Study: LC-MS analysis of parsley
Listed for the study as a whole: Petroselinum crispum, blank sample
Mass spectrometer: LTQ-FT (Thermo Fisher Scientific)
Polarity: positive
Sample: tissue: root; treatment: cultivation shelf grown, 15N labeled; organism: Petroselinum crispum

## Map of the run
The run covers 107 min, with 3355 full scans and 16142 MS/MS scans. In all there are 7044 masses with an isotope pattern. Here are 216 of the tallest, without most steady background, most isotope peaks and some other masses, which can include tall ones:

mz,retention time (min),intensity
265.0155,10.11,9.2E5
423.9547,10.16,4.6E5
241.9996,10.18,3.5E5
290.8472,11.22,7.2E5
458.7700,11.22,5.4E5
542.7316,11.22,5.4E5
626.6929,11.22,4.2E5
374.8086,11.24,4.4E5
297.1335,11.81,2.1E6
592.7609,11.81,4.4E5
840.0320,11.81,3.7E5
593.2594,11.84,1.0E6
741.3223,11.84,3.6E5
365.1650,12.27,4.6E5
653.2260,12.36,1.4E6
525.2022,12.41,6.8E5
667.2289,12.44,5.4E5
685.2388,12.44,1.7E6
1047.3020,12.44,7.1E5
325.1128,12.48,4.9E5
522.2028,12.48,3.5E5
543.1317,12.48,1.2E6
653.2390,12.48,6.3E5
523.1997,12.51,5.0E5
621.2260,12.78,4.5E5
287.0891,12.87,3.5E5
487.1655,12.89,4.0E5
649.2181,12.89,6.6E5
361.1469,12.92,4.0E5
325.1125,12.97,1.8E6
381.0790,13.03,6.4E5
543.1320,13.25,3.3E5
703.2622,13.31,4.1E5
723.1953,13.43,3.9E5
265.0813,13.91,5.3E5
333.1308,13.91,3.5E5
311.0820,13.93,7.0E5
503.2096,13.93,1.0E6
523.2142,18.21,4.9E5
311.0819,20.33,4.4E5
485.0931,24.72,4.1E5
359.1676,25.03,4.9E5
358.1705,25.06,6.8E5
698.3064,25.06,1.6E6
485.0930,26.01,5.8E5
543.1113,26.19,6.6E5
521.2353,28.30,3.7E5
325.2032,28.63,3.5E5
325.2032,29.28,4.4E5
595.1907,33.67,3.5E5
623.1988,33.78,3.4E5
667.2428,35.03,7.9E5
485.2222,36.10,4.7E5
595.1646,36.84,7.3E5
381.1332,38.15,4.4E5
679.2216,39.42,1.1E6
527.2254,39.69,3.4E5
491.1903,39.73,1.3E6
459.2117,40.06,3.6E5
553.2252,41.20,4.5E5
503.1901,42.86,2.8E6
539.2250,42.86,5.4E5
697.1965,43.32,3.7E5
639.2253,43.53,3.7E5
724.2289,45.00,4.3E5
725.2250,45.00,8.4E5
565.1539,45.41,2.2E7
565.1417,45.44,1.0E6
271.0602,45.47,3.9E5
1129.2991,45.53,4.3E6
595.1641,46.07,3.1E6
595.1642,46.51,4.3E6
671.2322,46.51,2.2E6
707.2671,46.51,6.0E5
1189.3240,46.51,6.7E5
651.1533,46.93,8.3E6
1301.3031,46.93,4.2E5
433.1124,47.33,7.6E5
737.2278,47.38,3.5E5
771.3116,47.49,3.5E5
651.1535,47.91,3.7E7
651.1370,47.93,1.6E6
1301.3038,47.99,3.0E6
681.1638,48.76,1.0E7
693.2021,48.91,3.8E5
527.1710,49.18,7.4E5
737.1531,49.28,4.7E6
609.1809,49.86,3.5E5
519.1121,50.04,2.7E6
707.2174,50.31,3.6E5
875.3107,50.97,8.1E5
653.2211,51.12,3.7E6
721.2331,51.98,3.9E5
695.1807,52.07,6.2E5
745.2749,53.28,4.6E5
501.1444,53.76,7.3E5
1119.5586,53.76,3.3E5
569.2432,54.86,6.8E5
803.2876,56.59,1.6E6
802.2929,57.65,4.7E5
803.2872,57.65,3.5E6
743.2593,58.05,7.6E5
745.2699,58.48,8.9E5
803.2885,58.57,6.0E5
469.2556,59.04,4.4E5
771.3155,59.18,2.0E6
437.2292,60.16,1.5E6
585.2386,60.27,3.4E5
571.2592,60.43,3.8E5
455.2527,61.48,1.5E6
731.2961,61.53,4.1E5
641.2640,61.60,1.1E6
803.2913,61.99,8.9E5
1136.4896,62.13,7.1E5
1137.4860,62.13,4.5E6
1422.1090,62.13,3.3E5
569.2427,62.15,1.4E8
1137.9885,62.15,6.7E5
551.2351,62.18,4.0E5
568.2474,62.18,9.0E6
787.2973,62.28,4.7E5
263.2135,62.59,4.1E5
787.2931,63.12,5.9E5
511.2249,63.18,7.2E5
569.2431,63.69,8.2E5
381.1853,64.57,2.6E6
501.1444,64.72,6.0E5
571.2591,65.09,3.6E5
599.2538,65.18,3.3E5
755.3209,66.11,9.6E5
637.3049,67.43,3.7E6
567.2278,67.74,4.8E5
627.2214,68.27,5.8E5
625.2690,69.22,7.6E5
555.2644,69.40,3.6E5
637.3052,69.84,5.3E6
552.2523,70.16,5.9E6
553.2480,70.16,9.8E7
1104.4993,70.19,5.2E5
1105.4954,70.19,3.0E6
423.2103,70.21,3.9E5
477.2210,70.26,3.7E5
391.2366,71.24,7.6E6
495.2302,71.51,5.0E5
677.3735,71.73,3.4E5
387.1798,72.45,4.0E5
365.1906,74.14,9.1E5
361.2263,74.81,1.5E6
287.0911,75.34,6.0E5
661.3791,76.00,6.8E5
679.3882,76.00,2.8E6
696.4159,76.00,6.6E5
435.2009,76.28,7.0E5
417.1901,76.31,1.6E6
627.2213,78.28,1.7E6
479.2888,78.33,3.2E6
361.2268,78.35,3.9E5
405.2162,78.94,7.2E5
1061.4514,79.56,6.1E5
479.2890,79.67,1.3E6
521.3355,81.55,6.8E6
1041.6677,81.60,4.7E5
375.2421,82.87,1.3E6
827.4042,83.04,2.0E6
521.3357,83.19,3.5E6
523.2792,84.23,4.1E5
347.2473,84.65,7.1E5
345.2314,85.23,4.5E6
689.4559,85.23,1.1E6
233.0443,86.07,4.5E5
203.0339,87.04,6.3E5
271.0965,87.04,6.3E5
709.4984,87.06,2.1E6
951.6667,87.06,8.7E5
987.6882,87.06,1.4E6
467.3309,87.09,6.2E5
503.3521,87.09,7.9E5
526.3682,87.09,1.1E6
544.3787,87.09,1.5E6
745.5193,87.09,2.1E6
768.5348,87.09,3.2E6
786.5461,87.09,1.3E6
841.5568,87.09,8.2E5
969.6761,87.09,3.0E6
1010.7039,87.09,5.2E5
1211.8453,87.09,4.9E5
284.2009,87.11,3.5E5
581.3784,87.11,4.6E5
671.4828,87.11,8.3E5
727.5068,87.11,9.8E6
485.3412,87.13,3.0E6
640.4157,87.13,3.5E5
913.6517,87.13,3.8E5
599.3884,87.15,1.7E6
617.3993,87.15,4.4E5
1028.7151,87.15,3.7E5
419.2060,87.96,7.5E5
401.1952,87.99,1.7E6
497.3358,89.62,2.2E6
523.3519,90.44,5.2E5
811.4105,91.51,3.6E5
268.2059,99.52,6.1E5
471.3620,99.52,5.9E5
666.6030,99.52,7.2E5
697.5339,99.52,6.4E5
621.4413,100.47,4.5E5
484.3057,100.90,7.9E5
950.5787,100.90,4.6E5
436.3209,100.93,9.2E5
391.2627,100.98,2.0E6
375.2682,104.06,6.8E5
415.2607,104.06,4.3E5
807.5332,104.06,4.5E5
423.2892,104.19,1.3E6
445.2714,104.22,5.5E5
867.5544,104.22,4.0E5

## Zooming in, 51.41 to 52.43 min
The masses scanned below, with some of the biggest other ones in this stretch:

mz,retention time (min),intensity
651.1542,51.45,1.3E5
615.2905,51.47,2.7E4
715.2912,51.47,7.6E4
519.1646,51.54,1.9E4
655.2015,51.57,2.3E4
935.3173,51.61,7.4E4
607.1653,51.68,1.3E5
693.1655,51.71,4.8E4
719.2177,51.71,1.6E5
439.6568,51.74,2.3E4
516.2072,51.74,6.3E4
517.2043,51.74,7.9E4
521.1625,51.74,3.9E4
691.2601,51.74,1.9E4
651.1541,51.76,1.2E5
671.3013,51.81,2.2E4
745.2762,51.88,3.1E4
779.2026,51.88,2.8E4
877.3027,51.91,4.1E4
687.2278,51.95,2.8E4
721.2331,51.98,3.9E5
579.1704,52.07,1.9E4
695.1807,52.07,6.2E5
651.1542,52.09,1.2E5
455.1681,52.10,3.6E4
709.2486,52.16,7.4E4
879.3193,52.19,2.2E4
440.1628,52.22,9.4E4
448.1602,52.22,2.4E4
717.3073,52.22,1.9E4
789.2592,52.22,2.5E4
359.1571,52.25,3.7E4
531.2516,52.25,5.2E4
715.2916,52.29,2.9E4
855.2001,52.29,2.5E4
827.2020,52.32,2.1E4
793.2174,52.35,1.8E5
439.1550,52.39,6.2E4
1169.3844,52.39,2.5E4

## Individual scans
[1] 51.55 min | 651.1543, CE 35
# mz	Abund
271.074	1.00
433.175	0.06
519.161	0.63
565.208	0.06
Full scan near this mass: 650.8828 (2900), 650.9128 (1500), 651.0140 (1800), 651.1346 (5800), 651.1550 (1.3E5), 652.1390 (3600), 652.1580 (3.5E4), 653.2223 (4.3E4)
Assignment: Composition C29H31O17+; not identified further. This scan alone may not settle the call.

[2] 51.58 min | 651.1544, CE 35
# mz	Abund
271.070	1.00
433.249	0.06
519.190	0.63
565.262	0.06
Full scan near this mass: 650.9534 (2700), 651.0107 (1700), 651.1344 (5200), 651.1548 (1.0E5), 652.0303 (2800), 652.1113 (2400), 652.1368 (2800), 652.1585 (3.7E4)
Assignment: Composition C29H31O17+; not identified further. This scan alone may not settle the call. Some main peaks are unassigned, so the spectrum may be mixed.

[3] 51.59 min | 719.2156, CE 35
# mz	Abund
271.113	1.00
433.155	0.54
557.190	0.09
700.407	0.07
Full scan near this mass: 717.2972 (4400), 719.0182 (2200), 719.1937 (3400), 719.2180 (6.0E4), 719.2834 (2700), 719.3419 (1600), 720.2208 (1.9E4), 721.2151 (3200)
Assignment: Ranked ion formulas (unconfirmed): C27H44O20P+ 0.59. If right, neutral C27H43O20P, [M+H]+. Assuming C27H44O20P+: assigned product ions: 433.155 C15H29O14+, 271.113 C20H15O+. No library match.

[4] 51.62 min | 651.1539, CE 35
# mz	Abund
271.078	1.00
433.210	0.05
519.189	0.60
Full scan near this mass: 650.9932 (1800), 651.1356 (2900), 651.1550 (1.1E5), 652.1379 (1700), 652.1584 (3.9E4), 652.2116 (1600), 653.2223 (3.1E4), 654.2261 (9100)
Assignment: Composition C29H31O17+; not identified further. This scan alone may not settle the call.

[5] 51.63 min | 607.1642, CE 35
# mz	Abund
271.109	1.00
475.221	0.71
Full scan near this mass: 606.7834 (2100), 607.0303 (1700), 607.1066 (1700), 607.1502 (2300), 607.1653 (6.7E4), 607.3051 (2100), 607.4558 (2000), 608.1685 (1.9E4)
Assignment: Ion formula probably C28H31O15+. This scan alone may not settle the call. Some main peaks are unassigned, so the spectrum may be mixed.

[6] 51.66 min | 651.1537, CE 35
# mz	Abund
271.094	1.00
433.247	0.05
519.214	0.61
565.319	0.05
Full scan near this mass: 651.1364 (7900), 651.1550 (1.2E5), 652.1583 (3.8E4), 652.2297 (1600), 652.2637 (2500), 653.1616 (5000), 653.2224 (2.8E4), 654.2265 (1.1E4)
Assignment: Composition C29H31O17+; not identified further. This scan alone may not settle the call.

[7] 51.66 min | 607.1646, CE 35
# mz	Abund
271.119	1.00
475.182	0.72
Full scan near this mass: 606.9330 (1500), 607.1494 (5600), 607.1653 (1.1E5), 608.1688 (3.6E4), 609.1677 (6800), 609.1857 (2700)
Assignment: Ion formula probably C28H31O15+. This scan alone may not settle the call. Estimated probability 0.86.
Peak formulas, by exact mass:
m/z 271.119 C13H19O6+

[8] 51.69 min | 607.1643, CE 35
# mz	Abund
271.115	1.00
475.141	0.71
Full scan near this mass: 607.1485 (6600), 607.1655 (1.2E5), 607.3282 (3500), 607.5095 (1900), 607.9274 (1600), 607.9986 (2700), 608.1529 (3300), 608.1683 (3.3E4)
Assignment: Ion formula probably C28H31O15+. This scan alone may not settle the call.

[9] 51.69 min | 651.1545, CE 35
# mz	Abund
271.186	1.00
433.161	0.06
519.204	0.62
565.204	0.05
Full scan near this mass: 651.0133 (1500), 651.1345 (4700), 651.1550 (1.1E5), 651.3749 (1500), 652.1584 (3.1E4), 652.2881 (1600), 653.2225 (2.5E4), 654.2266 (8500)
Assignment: Composition C29H31O17+; not identified further. This scan alone may not settle the call. Some main peaks are unassigned, so the spectrum may be mixed.

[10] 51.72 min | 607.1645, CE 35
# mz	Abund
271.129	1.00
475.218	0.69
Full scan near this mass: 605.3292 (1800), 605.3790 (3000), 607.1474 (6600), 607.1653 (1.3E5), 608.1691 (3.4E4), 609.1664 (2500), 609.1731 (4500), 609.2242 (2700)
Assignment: Ion formula probably C28H31O15+. This scan alone may not settle the call. Some main peaks are unassigned, so the spectrum may be mixed.

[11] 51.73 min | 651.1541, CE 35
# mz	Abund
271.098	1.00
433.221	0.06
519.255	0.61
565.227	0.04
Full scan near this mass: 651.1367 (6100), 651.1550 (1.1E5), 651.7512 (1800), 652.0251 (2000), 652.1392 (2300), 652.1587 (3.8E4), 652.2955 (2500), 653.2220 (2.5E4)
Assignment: Composition C29H31O17+; not identified further. This scan alone may not settle the call.

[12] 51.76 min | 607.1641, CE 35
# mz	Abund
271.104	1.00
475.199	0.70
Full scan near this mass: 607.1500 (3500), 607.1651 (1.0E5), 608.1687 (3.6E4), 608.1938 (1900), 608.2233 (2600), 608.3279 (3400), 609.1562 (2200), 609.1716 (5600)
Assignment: Ion formula probably C28H31O15+. This scan alone may not settle the call. Estimated probability 0.86.
Peak formulas, by exact mass:
m/z 271.104 C9H19O9+

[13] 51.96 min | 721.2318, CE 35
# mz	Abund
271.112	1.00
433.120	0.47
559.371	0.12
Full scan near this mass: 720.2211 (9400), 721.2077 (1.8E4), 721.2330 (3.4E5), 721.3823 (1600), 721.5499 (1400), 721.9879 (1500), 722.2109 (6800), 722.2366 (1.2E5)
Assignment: Ranked ion formulas (unconfirmed): C32H42NaO17+ 0.50; C34H41O17+ 0.47. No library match.

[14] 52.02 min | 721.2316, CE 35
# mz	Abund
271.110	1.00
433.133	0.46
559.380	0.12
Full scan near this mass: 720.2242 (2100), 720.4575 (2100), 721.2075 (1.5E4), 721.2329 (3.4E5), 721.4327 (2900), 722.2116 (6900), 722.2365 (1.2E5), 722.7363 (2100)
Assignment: Ranked ion formulas (unconfirmed): C27H46O20P+ 0.54; C32H42NaO17+ 0.39. If right, neutral C27H45O20P, [M+H]+. Assuming C27H46O20P+: assigned product ions: 433.133 C18H25O12+, 271.110 C13H20O4P+. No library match.

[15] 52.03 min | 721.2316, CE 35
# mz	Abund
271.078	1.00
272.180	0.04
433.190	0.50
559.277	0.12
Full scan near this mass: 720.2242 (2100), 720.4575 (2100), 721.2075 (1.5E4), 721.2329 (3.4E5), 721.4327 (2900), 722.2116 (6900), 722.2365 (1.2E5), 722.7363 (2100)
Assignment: Ion formula probably C32H42NaO17+. Estimated probability 0.65.
Peak formulas, by exact mass:
m/z 271.078 C10H16NaO7+
m/z 433.190 C16H33O13+

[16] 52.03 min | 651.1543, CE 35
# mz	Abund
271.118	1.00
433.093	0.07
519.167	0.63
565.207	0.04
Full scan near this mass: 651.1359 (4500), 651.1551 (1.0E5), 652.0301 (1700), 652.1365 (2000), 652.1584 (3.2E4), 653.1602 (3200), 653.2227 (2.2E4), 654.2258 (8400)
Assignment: Composition C29H31O17+; not identified further. This scan alone may not settle the call. Estimated probability 0.98.
Peak formulas, by exact mass:
m/z 271.118 C13H19O6+

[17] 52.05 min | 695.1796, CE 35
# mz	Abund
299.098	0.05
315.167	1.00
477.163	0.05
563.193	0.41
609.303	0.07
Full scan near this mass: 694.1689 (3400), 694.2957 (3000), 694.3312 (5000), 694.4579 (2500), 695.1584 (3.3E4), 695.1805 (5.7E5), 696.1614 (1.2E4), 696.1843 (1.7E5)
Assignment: Ranked ion formulas (unconfirmed): C25H36N4O17P+ 0.13. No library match.

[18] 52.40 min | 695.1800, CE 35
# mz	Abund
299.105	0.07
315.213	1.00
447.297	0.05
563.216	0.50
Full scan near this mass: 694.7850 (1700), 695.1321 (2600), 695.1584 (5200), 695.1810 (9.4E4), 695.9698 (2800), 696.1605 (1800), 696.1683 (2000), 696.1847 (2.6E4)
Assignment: Ranked ion formulas (unconfirmed): C27H44KO14S2+ 0.50. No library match.

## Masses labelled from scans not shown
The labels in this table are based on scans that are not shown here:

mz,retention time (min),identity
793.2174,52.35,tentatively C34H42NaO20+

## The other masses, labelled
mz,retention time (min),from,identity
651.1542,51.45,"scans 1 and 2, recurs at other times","probably C29H31O17+ (perhaps background, or a peak's tail)"
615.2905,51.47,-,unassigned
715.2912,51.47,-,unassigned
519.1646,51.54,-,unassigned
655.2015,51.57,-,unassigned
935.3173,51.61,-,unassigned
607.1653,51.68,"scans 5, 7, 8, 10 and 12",tentatively C28H31O15+ (the spectrum may be mixed)
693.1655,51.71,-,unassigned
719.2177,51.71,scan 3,unassigned
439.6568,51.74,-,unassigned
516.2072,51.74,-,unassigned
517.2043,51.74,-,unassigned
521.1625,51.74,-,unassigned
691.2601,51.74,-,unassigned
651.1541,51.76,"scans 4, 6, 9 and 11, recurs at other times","probably C29H31O17+ (perhaps background, or a peak's tail)"
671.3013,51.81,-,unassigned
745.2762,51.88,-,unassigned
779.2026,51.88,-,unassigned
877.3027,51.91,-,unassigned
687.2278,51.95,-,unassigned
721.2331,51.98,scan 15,tentatively C32H42NaO17+
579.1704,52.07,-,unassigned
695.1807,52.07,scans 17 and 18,unassigned
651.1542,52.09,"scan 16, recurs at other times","probably C29H31O17+ (perhaps background, or a peak's tail)"
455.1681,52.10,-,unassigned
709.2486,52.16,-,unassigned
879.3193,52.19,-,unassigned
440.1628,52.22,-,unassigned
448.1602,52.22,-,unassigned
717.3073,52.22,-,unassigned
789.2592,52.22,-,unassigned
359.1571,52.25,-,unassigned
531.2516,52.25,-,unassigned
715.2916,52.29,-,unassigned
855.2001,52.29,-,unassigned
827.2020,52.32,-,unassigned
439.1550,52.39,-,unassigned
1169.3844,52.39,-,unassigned